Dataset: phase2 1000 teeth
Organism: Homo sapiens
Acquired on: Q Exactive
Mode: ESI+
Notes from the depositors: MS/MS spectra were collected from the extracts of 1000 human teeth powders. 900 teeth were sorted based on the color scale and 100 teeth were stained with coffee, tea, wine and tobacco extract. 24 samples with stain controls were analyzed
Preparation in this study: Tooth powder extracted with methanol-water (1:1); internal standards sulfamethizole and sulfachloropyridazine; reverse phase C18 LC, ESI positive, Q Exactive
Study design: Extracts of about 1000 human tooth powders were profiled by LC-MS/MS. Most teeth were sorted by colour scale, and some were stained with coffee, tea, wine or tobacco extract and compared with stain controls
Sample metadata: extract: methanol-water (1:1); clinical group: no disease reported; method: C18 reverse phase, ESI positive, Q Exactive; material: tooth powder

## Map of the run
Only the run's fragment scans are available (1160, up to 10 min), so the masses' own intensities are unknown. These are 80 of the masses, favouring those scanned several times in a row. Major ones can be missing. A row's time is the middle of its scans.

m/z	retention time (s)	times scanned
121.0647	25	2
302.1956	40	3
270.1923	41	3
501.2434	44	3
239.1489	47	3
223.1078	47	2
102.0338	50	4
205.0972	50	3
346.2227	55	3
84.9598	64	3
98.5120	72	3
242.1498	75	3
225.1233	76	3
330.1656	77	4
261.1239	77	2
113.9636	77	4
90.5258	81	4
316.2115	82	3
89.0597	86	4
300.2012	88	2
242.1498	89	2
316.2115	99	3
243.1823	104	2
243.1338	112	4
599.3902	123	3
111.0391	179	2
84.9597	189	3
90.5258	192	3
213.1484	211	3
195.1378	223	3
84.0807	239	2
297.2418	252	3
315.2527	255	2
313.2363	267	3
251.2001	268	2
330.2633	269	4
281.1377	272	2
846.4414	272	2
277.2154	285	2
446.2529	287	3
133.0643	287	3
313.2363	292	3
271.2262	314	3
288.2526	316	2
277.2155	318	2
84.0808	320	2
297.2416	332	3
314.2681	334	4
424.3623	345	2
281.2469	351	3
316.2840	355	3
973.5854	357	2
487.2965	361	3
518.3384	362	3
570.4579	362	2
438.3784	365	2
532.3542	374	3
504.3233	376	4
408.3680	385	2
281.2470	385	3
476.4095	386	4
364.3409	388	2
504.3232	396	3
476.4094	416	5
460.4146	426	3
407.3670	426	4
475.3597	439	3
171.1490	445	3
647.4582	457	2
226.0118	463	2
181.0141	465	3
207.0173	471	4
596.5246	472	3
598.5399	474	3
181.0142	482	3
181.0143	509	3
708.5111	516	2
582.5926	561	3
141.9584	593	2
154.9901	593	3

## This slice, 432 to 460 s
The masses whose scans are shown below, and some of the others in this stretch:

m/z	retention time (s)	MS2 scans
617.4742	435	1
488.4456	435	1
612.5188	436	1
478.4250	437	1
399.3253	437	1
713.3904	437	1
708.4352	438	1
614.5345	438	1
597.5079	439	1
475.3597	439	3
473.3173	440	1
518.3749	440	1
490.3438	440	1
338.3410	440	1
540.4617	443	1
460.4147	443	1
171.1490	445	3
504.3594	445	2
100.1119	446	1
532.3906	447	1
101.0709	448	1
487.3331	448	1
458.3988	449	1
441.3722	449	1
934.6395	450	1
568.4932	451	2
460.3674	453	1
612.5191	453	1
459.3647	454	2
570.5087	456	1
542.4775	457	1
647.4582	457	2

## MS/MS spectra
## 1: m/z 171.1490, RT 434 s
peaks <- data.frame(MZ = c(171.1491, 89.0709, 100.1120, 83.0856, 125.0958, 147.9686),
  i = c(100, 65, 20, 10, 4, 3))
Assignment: C9H19N2O+; most likely C9H18N2O as [M+H]+. No structure assigned.
Structure candidates for C9H18N2O [M+H]+, most likely first: 1-Cyclohexyl-3-ethylurea, CCNC(=O)NC1CCCCC1 (0.24); 2-amino-N-cyclohexylpropanamide, CC(N)C(=O)NC1CCCCC1 (0.07); not listed (0.69)
Peak formulas, by exact mass: 83.0856 C6H11+; 89.0709 C3H9N2O+; 100.1120 C6H14N+; 125.0958 C8H13O+; 171.1491 C9H19N2O+ precursor

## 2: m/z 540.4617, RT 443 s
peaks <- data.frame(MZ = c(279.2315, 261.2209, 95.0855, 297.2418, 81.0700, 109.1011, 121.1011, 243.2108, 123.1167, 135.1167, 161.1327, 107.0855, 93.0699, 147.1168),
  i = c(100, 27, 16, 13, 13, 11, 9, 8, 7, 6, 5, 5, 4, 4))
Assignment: C32H62NO5+; most likely C32H58O5 as [M+NH4]+. No structure assigned.
Peak formulas, by exact mass: 81.0700 C6H9+; 93.0699 C7H9+; 95.0855 C7H11+; 107.0855 C8H11+; 109.1011 C8H13+; 121.1011 C9H13+; 123.1167 C9H15+; 135.1167 C10H15+; 147.1168 C11H15+; 161.1327 C12H17+; 243.2108 C18H27+; 261.2209 C18H29O+; 279.2315 C18H31O2+; 297.2418 C18H33O3+

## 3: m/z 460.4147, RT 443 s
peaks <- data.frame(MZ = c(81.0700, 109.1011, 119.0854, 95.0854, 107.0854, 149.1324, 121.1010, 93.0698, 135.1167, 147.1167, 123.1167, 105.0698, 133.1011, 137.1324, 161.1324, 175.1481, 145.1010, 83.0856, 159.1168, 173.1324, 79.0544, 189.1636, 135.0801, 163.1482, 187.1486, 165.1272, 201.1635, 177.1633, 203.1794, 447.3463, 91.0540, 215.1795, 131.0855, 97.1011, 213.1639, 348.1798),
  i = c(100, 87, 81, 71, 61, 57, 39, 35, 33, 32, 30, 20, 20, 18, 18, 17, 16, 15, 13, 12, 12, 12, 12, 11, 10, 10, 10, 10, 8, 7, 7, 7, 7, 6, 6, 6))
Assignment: C30H54NO2+; most likely C30H50O2 as [M+NH4]+. No structure assigned. Class: Prenol lipids.
Structure candidates for C30H50O2 [M+NH4]+, most likely first: diepoxysqualene, CC(=CCCC=C(C)CCC=C(C)CCC1OC1(C)C)CCC=C(C)CCC1OC1(C)C (0.20); CC(=CCCC=C(C)CCC1OC1(C)C)CCC=C(C)CCC=C(C)CCC1OC1(C)C (0.03); not listed (0.77)
Peak formulas, by exact mass: 79.0544 C6H7+; 81.0700 C6H9+; 83.0856 C6H11+; 91.0540 C7H7+; 93.0698 C7H9+; 95.0854 C7H11+; 97.1011 C7H13+; 105.0698 C8H9+; 107.0854 C8H11+; 109.1011 C8H13+; 119.0854 C9H11+; 121.1010 C9H13+; 123.1167 C9H15+; 131.0855 C10H11+; 133.1011 C10H13+; 135.0801 C9H11O+; 135.1167 C10H15+; 137.1324 C10H17+; 145.1010 C11H13+; 147.1167 C11H15+; 149.1324 C11H17+; 159.1168 C12H15+; 161.1324 C12H17+; 163.1482 C12H19+; 165.1272 C11H17O+; 173.1324 C13H17+; 175.1481 C13H19+; 177.1633 C13H21+; 187.1486 C14H19+; 189.1636 C14H21+; 201.1635 C15H21+; 203.1794 C15H23+; 213.1639 C16H21+; 215.1795 C16H23+

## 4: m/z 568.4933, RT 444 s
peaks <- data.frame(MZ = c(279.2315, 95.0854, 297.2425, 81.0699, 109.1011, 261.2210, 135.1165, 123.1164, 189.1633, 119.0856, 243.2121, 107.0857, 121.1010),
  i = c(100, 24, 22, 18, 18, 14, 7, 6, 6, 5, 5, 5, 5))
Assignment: Tentative composition C34H66NO5+.
Peak formulas, by exact mass: 81.0699 C6H9+; 95.0854 C7H11+; 107.0857 C8H11+; 109.1011 C8H13+; 119.0856 C9H11+; 121.1010 C9H13+; 123.1164 C9H15+; 135.1165 C10H15+; 189.1633 C14H21+; 261.2210 C18H29O+; 279.2315 C18H31O2+; 297.2425 C18H33O3+

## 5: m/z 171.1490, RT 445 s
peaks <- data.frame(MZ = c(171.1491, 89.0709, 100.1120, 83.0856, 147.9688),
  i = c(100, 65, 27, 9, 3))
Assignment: C9H19N2O+; most likely C9H18N2O as [M+H]+. No structure assigned.
Structure candidates for C9H18N2O [M+H]+, most likely first: 1-Cyclohexyl-3-ethylurea, CCNC(=O)NC1CCCCC1 (0.24); 2-amino-N-cyclohexylpropanamide, CC(N)C(=O)NC1CCCCC1 (0.07); not listed (0.69)
Peak formulas, by exact mass: 83.0856 C6H11+; 89.0709 C3H9N2O+; 100.1120 C6H14N+; 171.1491 C9H19N2O+ precursor

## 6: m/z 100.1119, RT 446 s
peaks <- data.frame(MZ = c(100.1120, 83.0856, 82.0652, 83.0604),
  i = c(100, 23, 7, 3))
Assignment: The ion is C6H14N+.
Peak formulas, by exact mass: 83.0856 C6H11+; 100.1120 C6H14N+ precursor

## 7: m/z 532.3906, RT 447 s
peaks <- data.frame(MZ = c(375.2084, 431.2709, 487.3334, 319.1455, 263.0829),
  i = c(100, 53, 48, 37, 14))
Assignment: The ion is C32H55NO3P+. Class: Benzene and substituted derivatives.
Peak formulas, by exact mass: 263.0829 C14H16O3P+; 319.1455 C18H24O3P+; 375.2084 C22H32O3P+; 431.2709 C26H40O3P+; 487.3334 C30H48O3P+

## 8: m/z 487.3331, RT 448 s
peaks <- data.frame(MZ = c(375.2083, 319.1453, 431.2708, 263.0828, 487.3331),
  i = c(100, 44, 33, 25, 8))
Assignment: C30H48O3P+; most likely C30H47O3P as [M+H]+. No structure assigned. Class: Benzene and substituted derivatives.
Structure candidates for C30H47O3P [M+H]+, most likely first: CCP(=O)(Oc1ccc(C(C)(C)C)cc1C(C)(C)C)Oc1ccc(C(C)(C)C)cc1C(C)(C)C (in silico) (0.08); bis(2,4-ditert-butyl-6-methylphenyl) hydrogen phosphite, Cc1cc(C(C)(C)C)cc(C(C)(C)C)c1OP(O)Oc1c(C)cc(C(C)(C)C)cc1C(C)(C)C (0.06); bis(2,4-ditert-butylphenyl) ethyl phosphite, CCOP(Oc1ccc(C(C)(C)C)cc1C(C)(C)C)Oc1ccc(C(C)(C)C)cc1C(C)(C)C (0.04); bis(2,6-ditert-butyl-4-methylphenyl) hydrogen phosphite, Cc1cc(C(C)(C)C)c(OP(O)Oc2c(C(C)(C)C)cc(C)cc2C(C)(C)C)c(C(C)(C)C)c1 (0.04); not listed (0.78)
Peak formulas, by exact mass: 263.0828 C14H16O3P+; 319.1453 C18H24O3P+; 375.2083 C22H32O3P+; 431.2708 C26H40O3P+; 487.3331 C30H48O3P+ precursor

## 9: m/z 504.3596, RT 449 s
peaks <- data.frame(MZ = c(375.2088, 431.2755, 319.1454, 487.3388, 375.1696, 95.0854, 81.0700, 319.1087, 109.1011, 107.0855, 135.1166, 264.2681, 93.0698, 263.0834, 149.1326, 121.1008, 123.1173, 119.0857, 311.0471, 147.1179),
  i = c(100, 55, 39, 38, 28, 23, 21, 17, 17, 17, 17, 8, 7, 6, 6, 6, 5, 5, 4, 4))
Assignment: Comes out with scan 8, and the two masses fit one molecule, C30H47O3P, as [M+H]+ there and [M+NH4]+ here. So this ion is probably C30H51NO3P+.
Peak formulas, by exact mass: 81.0700 C6H9+; 93.0698 C7H9+; 95.0854 C7H11+; 107.0855 C8H11+; 109.1011 C8H13+; 119.0857 C9H11+; 121.1008 C9H13+; 123.1173 C9H15+; 135.1166 C10H15+; 149.1326 C11H17+; 263.0834 C14H16O3P+; 264.2681 C18H34N+; 319.1454 C18H24O3P+; 375.2088 C22H32O3P+

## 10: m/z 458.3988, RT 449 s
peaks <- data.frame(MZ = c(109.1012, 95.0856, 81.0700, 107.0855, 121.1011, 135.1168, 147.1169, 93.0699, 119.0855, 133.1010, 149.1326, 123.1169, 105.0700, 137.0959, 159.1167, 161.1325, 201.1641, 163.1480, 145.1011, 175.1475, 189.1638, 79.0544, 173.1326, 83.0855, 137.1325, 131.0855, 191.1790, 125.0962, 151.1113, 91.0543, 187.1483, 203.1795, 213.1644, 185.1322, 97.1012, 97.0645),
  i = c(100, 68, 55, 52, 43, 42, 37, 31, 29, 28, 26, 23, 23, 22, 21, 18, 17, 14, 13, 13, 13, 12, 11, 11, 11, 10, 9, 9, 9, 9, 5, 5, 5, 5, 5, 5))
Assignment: C30H52NO2+; most likely C30H48O2 as [M+NH4]+. No structure assigned. Class: Prenol lipids.
Peak formulas, by exact mass: 79.0544 C6H7+; 81.0700 C6H9+; 83.0855 C6H11+; 91.0543 C7H7+; 93.0699 C7H9+; 95.0856 C7H11+; 97.0645 C6H9O+; 97.1012 C7H13+; 105.0700 C8H9+; 107.0855 C8H11+; 109.1012 C8H13+; 119.0855 C9H11+; 121.1011 C9H13+; 123.1169 C9H15+; 125.0962 C8H13O+; 131.0855 C10H11+; 133.1010 C10H13+; 135.1168 C10H15+; 137.0959 C9H13O+; 137.1325 C10H17+; 145.1011 C11H13+; 147.1169 C11H15+; 149.1326 C11H17+; 151.1113 C10H15O+; 159.1167 C12H15+; 161.1325 C12H17+; 163.1480 C12H19+; 173.1326 C13H17+; 175.1475 C13H19+; 185.1322 C14H17+; 187.1483 C14H19+; 189.1638 C14H21+; 191.1790 C14H23+; 201.1641 C15H21+; 203.1795 C15H23+; 213.1644 C16H21+

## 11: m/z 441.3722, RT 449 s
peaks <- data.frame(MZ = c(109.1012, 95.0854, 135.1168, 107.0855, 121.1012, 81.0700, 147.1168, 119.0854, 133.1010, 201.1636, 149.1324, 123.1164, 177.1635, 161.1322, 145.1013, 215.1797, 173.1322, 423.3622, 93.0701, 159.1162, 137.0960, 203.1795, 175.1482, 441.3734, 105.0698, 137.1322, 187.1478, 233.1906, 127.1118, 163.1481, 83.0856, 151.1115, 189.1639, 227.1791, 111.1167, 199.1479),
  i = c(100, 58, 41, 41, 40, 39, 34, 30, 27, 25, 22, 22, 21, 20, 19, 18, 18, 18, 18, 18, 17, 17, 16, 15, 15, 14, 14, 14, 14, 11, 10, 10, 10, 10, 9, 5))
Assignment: The ion is C30H49O2+. Class: Prenol lipids.
Peak formulas, by exact mass: 81.0700 C6H9+; 83.0856 C6H11+; 93.0701 C7H9+; 95.0854 C7H11+; 105.0698 C8H9+; 107.0855 C8H11+; 109.1012 C8H13+; 111.1167 C8H15+; 119.0854 C9H11+; 121.1012 C9H13+; 123.1164 C9H15+; 127.1118 C8H15O+; 133.1010 C10H13+; 135.1168 C10H15+; 137.0960 C9H13O+; 137.1322 C10H17+; 145.1013 C11H13+; 147.1168 C11H15+; 149.1324 C11H17+; 151.1115 C10H15O+; 159.1162 C12H15+; 161.1322 C12H17+; 163.1481 C12H19+; 173.1322 C13H17+; 175.1482 C13H19+; 177.1635 C13H21+; 187.1478 C14H19+; 189.1639 C14H21+; 199.1479 C15H19+; 201.1636 C15H21+; 203.1795 C15H23+; 215.1797 C16H23+; 227.1791 C17H23+; 233.1906 C16H25O+; 423.3622 C30H47O+; 441.3734 C30H49O2+ precursor

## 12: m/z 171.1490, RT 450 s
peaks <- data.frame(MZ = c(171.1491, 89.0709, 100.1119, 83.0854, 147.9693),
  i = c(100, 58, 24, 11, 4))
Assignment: C9H19N2O+; most likely C9H18N2O as [M+H]+. No structure assigned.
Structure candidates for C9H18N2O [M+H]+, most likely first: 1-Cyclohexyl-3-ethylurea, CCNC(=O)NC1CCCCC1 (0.24); 2-amino-N-cyclohexylpropanamide, CC(N)C(=O)NC1CCCCC1 (0.07); not listed (0.69)
Peak formulas, by exact mass: 83.0854 C6H11+; 89.0709 C3H9N2O+; 100.1119 C6H14N+; 171.1491 C9H19N2O+ precursor

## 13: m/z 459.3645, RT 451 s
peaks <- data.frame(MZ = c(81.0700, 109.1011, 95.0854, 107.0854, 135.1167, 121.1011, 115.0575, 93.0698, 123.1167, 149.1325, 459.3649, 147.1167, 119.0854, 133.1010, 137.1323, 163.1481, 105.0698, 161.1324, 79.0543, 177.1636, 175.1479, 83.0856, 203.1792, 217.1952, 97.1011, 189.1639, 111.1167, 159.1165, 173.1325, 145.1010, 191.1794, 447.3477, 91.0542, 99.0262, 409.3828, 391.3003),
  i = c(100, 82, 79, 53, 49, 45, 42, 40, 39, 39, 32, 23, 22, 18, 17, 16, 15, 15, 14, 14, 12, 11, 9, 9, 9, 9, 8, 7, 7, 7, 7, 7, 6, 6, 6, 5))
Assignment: Formula only (level 4): ion C30H51OS+; adduct uncertain.
Peak formulas, by exact mass: 79.0543 C6H7+; 81.0700 C6H9+; 83.0856 C6H11+; 91.0542 C7H7+; 93.0698 C7H9+; 95.0854 C7H11+; 97.1011 C7H13+; 99.0262 C5H7S+; 105.0698 C8H9+; 107.0854 C8H11+; 109.1011 C8H13+; 111.1167 C8H15+; 115.0575 C6H11S+; 119.0854 C9H11+; 121.1011 C9H13+; 123.1167 C9H15+; 133.1010 C10H13+; 135.1167 C10H15+; 137.1323 C10H17+; 145.1010 C11H13+; 147.1167 C11H15+; 149.1325 C11H17+; 159.1165 C12H15+; 161.1324 C12H17+; 163.1481 C12H19+; 173.1325 C13H17+; 175.1479 C13H19+; 177.1636 C13H21+; 189.1639 C14H21+; 191.1794 C14H23+; 203.1792 C15H23+; 217.1952 C16H25+; 409.3828 C30H49+; 459.3649 C30H51OS+ precursor

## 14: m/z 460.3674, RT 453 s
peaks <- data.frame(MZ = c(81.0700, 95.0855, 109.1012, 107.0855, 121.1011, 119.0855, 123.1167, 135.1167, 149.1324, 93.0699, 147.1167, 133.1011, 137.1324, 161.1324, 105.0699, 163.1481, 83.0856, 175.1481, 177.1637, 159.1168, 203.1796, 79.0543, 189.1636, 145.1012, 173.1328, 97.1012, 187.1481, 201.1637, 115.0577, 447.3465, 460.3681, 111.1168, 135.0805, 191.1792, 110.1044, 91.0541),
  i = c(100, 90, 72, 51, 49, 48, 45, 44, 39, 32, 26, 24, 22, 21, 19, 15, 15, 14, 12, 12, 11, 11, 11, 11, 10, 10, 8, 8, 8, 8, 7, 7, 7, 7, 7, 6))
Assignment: By mass alone: 173.1328 C13H17+, 163.1481 C12H19+, 161.1324 C12H17+, 159.1168 C12H15+, 149.1324 C11H17+, 147.1167 C11H15+, 145.1012 C11H13+, 137.1324 C10H17+, 135.1167 C10H15+, 135.0805 C9H11O+, 133.1011 C10H13+, 123.1167 C9H15+, 121.1011 C9H13+, 119.0855 C9H11+, 111.1168 C8H15+, 109.1012 C8H13+, 107.0855 C8H11+, 105.0699 C8H9+, 97.1012 C7H13+, 95.0855 C7H11+, 93.0699 C7H9+, 91.0541 C7H7+, 83.0856 C6H11+, 81.0700 C6H9+, 79.0543 C6H7+. Ranked ion formulas (unconfirmed): C31H46N3+, score 0.28.

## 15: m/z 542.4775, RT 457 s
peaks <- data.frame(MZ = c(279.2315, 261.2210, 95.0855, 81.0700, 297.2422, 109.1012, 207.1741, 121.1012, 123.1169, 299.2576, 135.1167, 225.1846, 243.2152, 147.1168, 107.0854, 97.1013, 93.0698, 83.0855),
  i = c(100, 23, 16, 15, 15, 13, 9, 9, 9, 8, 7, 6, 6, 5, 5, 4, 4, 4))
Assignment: Tentative composition C32H64NO5+. A better scan would help confirm this.
Peak formulas, by exact mass: 81.0700 C6H9+; 83.0855 C6H11+; 93.0698 C7H9+; 95.0855 C7H11+; 97.1013 C7H13+; 107.0854 C8H11+; 109.1012 C8H13+; 121.1012 C9H13+; 123.1169 C9H15+; 135.1167 C10H15+; 147.1168 C11H15+; 207.1741 C14H23O+; 225.1846 C14H25O2+; 261.2210 C18H29O+; 279.2315 C18H31O2+; 297.2422 C18H33O3+; 299.2576 C18H35O3+

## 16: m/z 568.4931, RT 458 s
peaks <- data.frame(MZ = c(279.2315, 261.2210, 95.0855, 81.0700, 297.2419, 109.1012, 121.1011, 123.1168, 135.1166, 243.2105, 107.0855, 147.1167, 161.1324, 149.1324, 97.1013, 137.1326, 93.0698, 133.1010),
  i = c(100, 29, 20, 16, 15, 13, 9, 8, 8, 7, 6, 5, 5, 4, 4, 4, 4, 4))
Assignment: C34H66NO5+; most likely C34H62O5 as [M+NH4]+. No structure assigned.
Peak formulas, by exact mass: 81.0700 C6H9+; 93.0698 C7H9+; 95.0855 C7H11+; 97.1013 C7H13+; 107.0855 C8H11+; 109.1012 C8H13+; 121.1011 C9H13+; 123.1168 C9H15+; 133.1010 C10H13+; 135.1166 C10H15+; 137.1326 C10H17+; 147.1167 C11H15+; 149.1324 C11H17+; 161.1324 C12H17+; 243.2105 C18H27+; 261.2210 C18H29O+; 279.2315 C18H31O2+; 297.2419 C18H33O3+

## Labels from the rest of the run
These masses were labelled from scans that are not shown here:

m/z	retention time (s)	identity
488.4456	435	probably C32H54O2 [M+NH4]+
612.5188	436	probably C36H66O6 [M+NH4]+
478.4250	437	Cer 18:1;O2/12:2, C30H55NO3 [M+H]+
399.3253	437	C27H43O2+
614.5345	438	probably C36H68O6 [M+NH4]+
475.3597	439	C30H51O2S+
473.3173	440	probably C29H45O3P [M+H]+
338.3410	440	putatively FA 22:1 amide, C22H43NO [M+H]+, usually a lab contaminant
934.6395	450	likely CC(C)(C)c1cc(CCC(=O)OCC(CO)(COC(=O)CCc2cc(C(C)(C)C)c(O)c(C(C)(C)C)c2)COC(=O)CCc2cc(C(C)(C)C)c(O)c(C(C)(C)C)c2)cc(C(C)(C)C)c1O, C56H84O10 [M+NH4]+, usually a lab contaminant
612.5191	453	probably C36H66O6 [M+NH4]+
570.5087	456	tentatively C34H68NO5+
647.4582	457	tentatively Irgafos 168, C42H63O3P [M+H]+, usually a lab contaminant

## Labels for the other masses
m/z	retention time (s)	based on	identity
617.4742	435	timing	probably [M+Na]+ of the molecule that gives 612.5188 (C36H66O6)
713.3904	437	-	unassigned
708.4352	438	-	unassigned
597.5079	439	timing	probably [M+H]+ of the molecule that gives 614.5345 (C36H68O6)
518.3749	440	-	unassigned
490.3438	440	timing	probably [M+NH4]+ of the molecule that gives 473.3173 (C29H45O3P)
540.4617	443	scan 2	probably C32H58O5 [M+NH4]+
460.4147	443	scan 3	probably C30H50O2 [M+NH4]+
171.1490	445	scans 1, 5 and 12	probably C9H18N2O [M+H]+
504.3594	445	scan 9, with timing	probably [M+NH4]+ of the molecule that gives 487.3331 (C30H47O3P)
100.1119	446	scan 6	C6H14N+
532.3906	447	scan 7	C32H55NO3P+
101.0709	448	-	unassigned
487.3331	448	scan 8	probably C30H47O3P [M+H]+
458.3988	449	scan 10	probably C30H48O2 [M+NH4]+
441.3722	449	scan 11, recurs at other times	C30H49O2+ (perhaps background, or a peak's tail)
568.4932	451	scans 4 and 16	probably C34H62O5 [M+NH4]+
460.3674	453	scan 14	unassigned
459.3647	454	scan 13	C30H51OS+
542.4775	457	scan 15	tentatively C32H64NO5+

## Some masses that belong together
- At 436 s, 2 masses probably come from one molecule, C36H66O6: 612.5188 [M+NH4]+ and 617.4742 [M+Na]+.
- At 438 s, 2 masses probably come from one molecule, C36H68O6: 614.5345 [M+NH4]+ and 597.5079 [M+H]+.
- At 440 s, 2 masses probably come from one molecule, C29H45O3P: 473.3173 [M+H]+ and 490.3438 [M+NH4]+.
- At 448 s, 2 masses probably come from one molecule, C30H47O3P: 487.3331 [M+H]+ and 504.3594 [M+NH4]+.